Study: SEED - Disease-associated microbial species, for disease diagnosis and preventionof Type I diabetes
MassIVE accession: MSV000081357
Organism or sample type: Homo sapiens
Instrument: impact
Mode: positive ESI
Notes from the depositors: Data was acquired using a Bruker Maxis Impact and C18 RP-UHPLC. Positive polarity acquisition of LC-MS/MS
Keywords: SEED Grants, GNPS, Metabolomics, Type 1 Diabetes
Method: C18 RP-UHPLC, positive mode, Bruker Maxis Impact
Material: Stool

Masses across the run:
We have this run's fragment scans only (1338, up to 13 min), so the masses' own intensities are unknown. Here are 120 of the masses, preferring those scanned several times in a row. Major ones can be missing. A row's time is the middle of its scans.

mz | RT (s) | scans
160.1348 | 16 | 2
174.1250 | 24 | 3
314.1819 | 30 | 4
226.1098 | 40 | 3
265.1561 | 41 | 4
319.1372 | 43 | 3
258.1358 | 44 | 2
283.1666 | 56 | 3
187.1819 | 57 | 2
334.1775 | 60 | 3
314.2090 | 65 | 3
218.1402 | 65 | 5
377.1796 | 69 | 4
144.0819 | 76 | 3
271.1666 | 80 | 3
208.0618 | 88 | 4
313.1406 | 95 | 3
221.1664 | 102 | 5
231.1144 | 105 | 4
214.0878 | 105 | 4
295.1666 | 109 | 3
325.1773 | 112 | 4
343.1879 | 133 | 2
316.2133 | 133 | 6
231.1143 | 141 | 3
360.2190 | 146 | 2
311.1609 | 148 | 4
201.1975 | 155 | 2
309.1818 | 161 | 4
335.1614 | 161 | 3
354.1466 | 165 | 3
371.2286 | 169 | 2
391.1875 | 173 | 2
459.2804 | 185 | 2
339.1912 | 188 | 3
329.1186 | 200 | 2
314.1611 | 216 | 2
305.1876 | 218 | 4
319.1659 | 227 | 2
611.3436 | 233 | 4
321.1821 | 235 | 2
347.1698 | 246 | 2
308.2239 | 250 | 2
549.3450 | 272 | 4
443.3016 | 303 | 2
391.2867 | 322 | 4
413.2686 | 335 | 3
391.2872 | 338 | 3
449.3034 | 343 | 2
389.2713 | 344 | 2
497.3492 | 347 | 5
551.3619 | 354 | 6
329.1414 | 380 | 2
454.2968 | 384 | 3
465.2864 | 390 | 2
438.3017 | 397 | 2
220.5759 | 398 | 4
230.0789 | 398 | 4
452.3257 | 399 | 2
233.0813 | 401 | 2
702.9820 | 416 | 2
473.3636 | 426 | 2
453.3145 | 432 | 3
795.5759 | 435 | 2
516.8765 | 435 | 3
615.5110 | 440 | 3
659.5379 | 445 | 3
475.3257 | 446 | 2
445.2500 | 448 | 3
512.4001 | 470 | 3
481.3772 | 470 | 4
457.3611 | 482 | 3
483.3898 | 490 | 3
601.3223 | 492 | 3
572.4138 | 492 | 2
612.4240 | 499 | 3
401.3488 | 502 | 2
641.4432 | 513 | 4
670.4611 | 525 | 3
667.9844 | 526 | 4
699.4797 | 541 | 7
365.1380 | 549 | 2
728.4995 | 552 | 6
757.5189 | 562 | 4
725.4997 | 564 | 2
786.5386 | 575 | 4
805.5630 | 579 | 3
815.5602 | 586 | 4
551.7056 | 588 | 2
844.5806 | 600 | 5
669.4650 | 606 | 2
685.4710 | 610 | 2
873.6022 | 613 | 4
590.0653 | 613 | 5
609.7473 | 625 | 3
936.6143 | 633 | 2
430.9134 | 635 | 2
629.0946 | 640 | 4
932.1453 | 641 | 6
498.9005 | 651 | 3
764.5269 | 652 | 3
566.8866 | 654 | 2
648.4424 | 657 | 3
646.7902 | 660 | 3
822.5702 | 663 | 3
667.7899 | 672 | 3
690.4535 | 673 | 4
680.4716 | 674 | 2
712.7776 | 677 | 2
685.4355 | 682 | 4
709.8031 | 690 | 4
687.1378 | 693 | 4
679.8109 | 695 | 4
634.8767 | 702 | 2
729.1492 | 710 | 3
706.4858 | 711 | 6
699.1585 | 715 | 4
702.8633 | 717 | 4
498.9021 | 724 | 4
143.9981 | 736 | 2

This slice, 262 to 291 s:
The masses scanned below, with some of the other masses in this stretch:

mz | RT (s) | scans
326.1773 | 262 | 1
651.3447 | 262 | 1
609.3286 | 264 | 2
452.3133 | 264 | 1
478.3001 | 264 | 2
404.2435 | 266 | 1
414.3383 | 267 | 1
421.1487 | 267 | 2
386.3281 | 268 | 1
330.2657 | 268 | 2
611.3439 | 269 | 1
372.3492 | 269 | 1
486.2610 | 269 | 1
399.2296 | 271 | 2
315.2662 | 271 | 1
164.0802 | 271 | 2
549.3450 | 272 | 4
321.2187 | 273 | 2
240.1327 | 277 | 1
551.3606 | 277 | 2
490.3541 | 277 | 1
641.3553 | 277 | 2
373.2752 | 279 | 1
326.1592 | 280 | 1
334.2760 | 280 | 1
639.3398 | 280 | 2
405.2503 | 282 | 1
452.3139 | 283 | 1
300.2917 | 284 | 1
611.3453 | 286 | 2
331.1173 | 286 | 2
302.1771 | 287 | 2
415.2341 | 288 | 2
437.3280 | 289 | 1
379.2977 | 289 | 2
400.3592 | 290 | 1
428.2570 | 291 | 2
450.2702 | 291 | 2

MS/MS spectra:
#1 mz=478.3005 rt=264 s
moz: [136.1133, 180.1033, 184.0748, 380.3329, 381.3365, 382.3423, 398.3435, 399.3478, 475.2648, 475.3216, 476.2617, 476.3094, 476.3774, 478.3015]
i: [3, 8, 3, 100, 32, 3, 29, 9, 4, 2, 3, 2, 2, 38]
Precursor loses SO3 to 398.3435. Ion formula probably C27H44NO4S+. Confidence 0.63. Class: Steroids and steroid derivatives.

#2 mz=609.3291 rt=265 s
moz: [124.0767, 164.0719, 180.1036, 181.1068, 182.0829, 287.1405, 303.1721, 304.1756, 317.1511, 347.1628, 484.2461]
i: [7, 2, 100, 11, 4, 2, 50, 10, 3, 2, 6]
Likely formula C33H44N4O7 ([M+H]+, ion C33H45N4O7+). Confidence 0.87. Class: Tetrapyrroles and derivatives.

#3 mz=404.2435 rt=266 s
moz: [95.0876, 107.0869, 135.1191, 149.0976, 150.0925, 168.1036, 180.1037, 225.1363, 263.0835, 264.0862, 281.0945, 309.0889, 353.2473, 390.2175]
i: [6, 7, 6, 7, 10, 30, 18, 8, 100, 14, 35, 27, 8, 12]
Fragments with one fitting formula: 135.1191 C10H15+, 107.0869 C8H11+. No confident formula. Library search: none.

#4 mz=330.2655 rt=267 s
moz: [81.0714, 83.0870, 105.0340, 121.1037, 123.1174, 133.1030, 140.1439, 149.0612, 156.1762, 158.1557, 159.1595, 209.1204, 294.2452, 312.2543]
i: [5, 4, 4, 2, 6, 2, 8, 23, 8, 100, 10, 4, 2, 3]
Assigned ions: 158.1557 C9H20NO+, 156.1762 C10H22N+, 149.0612 C9H9O2+, 140.1439 C9H18N+, 123.1174 C9H15+, 81.0714 C6H9+. Likely formula C18H35NO4 ([M+H]+, ion C18H36NO4+). Confidence 0.73.

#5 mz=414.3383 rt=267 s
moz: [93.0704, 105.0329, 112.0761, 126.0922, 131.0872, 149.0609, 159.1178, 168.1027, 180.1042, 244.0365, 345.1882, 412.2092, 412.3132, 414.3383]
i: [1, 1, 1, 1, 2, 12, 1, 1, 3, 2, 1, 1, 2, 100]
Ion formula probably C27H44NO2+. Confidence 0.66.
Structure candidates for C27H43NO2 [M+H]+, most likely first:
- Rubijervine, CC1CCC2C(C)C3C(CC4C5CC=C6CC(O)CCC6(C)C5CC(O)C43C)N2C1 0.21
- other 0.79

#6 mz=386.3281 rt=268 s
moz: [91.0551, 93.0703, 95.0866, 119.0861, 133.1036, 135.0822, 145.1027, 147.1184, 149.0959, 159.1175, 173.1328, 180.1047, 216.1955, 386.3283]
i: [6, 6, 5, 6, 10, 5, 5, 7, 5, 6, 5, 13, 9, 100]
Ion formula probably C22H44NO4+. This scan alone may not settle the call. Confidence 0.73.

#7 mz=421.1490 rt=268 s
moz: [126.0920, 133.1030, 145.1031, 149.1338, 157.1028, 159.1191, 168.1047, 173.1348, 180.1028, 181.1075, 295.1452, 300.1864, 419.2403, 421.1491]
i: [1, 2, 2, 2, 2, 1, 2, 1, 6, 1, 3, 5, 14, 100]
Fragments with one fitting formula: 173.1348 C13H17+, 157.1028 C12H13+, 149.1338 C11H17+, 145.1031 C11H13+, 133.1030 C10H13+. No confident formula. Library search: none.

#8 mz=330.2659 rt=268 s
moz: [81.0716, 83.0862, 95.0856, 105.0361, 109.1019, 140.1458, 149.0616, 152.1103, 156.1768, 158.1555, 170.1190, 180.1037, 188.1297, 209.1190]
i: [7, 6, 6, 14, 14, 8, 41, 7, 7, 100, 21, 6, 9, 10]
Fragments: 158.1555 C9H20NO+, 149.0616 C9H9O2+. Likely formula C18H35NO4 ([M+H]+, ion C18H36NO4+). Confidence 0.82.

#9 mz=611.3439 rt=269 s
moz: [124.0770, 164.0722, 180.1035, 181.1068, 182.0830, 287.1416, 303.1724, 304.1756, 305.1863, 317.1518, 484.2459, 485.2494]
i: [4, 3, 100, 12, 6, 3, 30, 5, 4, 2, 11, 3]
Likely formula C33H46N4O7 ([M+H]+, ion C33H47N4O7+). Confidence 0.85. Class: Tetrapyrroles and derivatives.

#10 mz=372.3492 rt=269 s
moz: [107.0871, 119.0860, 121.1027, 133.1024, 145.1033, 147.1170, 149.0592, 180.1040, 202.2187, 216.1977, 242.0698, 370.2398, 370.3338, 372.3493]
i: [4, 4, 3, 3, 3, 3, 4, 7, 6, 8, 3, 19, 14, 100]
Ion formula probably C22H46NO3+. This spectrum alone may not be enough to confirm it.

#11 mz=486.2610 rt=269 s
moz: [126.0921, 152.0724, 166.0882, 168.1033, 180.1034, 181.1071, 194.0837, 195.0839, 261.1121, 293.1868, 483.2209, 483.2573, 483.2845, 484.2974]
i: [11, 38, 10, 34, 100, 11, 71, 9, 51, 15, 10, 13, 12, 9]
Likely formula C26H35N3O6 ([M+H]+, ion C26H36N3O6+). Confidence 0.73.
Structure candidates for C26H35N3O6 [M+H]+, most likely first:
- CCC1C(=O)NC(Cc2[nH]c(Cc3[nH]c(C=O)c(C)c3CCC(=O)O)c(CCC(=O)O)c2C)C1C (in silico) 0.12
- other 0.88

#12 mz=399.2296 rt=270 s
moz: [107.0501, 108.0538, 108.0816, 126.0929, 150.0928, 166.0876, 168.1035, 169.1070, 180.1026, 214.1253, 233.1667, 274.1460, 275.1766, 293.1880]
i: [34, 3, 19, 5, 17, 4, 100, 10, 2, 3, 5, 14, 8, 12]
Fragments: 168.1035 C9H14NO2+, 107.0501 C7H7O+. Likely formula C23H30N2O4 ([M+H]+, ion C23H31N2O4+). Confidence 0.85.

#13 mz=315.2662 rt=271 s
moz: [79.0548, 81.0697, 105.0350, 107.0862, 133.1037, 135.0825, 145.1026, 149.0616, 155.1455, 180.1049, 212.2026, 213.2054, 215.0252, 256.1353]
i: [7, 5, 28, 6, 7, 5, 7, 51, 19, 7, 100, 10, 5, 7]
[M+H]+ of C17H34N2O3; best candidate, uncertain: carboxymethyl-[3-(decanoylamino)propyl]-dimethylazanium, CCCCCCCCCC(=O)NCCC[N+](C)(C)CC(=O)O. This scan alone may not settle the call. Confidence 0.50.
Structure candidates for C17H35N2O3 [M+H]+, most likely first:
- carboxymethyl-[3-(decanoylamino)propyl]-dimethylazanium, CCCCCCCCCC(=O)NCCC[N+](C)(C)CC(=O)O 0.50
- other 0.50

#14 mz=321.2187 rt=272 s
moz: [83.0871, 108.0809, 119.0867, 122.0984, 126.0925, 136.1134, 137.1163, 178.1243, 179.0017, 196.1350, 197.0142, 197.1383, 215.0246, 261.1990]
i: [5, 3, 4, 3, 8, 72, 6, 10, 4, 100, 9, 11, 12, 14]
Precursor loses C2H4O2 to 261.1990. Ion formula probably C18H29N2O3+. Confidence 0.81.

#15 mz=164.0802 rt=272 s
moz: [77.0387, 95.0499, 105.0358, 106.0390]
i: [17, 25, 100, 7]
Composition C10H11O2+; not identified further. What was isolated is the M+1 isotope of that ion.

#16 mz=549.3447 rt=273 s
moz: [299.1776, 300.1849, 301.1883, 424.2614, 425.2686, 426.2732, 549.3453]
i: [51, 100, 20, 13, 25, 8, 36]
Likely formula C32H44N4O4 ([M+H]+, ion C32H45N4O4+). Confidence 0.89. Class: Tetrapyrroles and derivatives. This scan alone may not settle the call.

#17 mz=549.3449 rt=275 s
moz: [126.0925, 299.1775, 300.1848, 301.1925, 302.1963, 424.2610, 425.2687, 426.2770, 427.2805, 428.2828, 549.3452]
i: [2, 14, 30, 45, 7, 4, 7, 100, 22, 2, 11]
Fragment formulas: 426.2770 C25H36N3O3+, 301.1925 C18H25N2O2+. Likely formula C32H44N4O4 ([M+H]+, ion C32H45N4O4+). Confidence 0.94. Class: Tetrapyrroles and derivatives.

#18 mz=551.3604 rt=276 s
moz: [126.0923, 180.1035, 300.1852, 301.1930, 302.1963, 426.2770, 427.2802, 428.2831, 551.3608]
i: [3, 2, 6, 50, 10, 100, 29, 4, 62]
Ion formula probably C32H47N4O4+. Confidence 0.50.

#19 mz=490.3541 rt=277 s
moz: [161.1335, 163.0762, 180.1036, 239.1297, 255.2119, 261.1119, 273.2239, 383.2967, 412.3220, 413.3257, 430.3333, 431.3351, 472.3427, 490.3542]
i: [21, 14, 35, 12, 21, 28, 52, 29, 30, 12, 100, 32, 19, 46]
Likely formula C29H47NO5 ([M+H]+, ion C29H48NO5+). Confidence 0.91. Class: Steroids and steroid derivatives.
Structure candidates for C29H47NO5 [M+H]+, most likely first:
- CC(=O)OC1CC(CO)CNC12OC1CC3C4CCC5CC(O)CCC5(C)C4CCC3(C)C1C2C (in silico) 0.15
- CC(=O)OC1CCC2(C)C(CCC3C2CCC2(C)C3CC3OC4(NCC(CO)CC4O)C(C)C32)C1 (in silico) 0.03
- other 0.82

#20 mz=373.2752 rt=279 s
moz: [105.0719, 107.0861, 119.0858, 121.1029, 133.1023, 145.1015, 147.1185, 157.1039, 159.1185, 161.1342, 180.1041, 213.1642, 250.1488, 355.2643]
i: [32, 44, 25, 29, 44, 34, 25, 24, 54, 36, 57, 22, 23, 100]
Assigned ions: 355.2643 C24H35O2+, 159.1185 C12H15+, 133.1023 C10H13+, 107.0861 C8H11+. Composition C24H37O3+; not identified further. Confidence 0.99. Class: Steroids and steroid derivatives.
Structure candidates for C24H38O4 [M+H-H2O]+, most likely first:
- CC(CCC(=O)O)C1CCC2C3CC(=O)C4CC(O)CCC4(C)C3CCC12C 0.07
- 3beta,7alpha-Dihydroxychol-4-en-24-oic Acid, CC(CCC(=O)O)C1CCC2C3C(O)CC4=CC(O)CCC4(C)C3CCC12C 0.04
- other 0.89

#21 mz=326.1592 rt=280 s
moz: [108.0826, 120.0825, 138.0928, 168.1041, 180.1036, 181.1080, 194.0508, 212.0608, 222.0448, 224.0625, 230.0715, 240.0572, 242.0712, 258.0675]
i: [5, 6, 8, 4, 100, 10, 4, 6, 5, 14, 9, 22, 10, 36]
Fragments with one fitting formula: 120.0825 C8H10N+, 108.0826 C7H10N+. No confident formula. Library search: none.

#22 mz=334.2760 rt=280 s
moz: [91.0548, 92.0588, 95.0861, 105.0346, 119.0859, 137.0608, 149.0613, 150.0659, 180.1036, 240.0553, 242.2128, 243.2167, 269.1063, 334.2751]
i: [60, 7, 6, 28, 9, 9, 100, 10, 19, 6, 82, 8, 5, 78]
Likely formula C21H36NO2 ([M]+, ion C21H36NO2+). Confidence 0.79.

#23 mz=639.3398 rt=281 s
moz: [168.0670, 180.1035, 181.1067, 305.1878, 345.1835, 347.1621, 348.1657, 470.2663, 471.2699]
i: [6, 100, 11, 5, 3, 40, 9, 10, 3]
Assigned product ions: 347.1621 C18H23N2O5+, 305.1878 C17H25N2O3+, 180.1035 C10H14NO2+, 168.0670 C8H10NO3+. Likely formula C34H46N4O8 ([M+H]+, ion C34H47N4O8+). Confidence 0.77. Class: Tetrapyrroles and derivatives.

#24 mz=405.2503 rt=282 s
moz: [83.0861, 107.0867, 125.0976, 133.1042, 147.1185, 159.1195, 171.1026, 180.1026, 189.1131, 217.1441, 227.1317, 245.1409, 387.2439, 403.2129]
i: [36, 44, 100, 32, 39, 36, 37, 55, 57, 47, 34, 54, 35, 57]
Ion formula probably C20H37O8+.

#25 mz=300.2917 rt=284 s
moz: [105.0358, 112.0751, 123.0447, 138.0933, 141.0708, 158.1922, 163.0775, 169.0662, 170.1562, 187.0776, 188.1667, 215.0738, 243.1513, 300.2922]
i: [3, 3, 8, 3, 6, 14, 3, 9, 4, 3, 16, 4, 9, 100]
Ion formula probably C18H38NO2+.

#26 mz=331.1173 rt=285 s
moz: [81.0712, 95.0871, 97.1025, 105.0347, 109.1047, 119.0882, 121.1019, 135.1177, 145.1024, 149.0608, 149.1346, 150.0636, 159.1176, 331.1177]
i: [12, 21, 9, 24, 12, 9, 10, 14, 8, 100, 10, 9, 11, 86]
Ion formula probably C16H20NaO6+. Confidence 0.55.

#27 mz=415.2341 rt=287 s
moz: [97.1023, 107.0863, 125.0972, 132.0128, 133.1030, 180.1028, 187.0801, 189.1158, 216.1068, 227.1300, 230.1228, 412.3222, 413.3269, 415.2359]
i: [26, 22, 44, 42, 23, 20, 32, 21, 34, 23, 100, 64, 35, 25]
Composition C21H35O8+; not identified further. This scan alone may not settle the call. Much of the strong signal is not assigned to this ion.

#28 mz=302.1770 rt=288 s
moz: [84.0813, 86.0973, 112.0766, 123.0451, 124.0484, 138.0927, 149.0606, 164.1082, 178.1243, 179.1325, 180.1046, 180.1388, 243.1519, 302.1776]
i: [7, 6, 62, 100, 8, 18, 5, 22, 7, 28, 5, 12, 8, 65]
Peaks explained: 123.0451 C7H7O2+, 112.0766 C6H10NO+. Likely formula C18H23NO3 ([M+H]+, ion C18H24NO3+). Confidence 0.92.
Structure candidates for C18H23NO3 [M+H]+, most likely first:
- O=C(C=CC=CCCc1ccc(O)c(O)c1)N1CCCCC1 (in silico) 0.19
- other 0.81

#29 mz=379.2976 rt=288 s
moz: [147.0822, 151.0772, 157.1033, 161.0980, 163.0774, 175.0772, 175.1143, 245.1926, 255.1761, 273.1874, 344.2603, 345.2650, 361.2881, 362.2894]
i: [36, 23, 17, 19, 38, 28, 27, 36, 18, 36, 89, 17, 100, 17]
Fragment formulas: 361.2881 C22H37N2O2+, 344.2603 C22H34NO2+. Likely formula C22H38N2O3 ([M+H]+, ion C22H39N2O3+). Confidence 0.77.

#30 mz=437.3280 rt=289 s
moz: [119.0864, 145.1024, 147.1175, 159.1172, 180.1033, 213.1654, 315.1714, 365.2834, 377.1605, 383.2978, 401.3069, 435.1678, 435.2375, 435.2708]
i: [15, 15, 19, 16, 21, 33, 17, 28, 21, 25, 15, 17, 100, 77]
Precursor loses 2 H2O to 401.3069, 3 H2O to 383.2978. Ion formula probably C26H45O5+.

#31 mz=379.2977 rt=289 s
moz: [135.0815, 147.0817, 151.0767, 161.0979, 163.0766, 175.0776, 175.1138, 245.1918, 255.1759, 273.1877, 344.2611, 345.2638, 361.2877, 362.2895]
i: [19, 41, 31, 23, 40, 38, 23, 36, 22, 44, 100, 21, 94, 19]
Peaks explained: 361.2877 C22H37N2O2+, 344.2611 C22H34NO2+, 147.0817 C10H11O+. Likely formula C22H38N2O3 ([M+H]+, ion C22H39N2O3+). Confidence 0.77.

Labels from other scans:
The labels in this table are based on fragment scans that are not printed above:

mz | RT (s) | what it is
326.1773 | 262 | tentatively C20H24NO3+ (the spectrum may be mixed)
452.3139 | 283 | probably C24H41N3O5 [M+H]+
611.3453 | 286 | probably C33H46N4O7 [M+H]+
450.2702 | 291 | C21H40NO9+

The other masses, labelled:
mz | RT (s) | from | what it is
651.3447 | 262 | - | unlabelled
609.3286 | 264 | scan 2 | probably C33H44N4O7 [M+H]+
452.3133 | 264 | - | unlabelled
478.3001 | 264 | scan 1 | tentatively C27H44NO4S+
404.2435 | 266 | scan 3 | unlabelled
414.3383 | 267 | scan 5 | tentatively C27H44NO2+
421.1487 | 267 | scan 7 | unlabelled
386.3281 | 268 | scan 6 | tentatively C22H44NO4+
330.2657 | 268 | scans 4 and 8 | probably C18H35NO4 [M+H]+
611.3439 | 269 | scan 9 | probably C33H46N4O7 [M+H]+
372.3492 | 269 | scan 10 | tentatively C22H46NO3+
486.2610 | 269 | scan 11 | probably C26H35N3O6 [M+H]+
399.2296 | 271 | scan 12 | probably C23H30N2O4 [M+H]+
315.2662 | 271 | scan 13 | tentatively carboxymethyl-[3-(decanoylamino)propyl]-dimethylazanium, C17H34N2O3 [M+H]+, usually a lab contaminant
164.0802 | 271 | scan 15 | perhaps an isotope peak of C10H11O2+
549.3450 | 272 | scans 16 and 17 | probably C32H44N4O4 [M+H]+
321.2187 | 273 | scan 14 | tentatively C18H29N2O3+
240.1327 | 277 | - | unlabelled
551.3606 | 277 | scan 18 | tentatively C32H47N4O4+
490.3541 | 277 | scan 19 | probably C29H47NO5 [M+H]+
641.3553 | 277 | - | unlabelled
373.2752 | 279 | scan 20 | C24H37O3+
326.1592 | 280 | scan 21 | unlabelled
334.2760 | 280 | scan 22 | probably C21H36NO2 [M]+
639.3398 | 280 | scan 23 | probably C34H46N4O8 [M+H]+
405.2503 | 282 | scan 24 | tentatively C20H37O8+
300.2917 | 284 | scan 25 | tentatively C18H38NO2+
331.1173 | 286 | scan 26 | tentatively C16H20NaO6+
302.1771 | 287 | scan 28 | probably C18H23NO3 [M+H]+
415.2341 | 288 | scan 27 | probably C21H35O8+ (the spectrum may be mixed)
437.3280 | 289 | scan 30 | tentatively C26H45O5+
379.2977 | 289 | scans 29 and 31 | probably C22H38N2O3 [M+H]+
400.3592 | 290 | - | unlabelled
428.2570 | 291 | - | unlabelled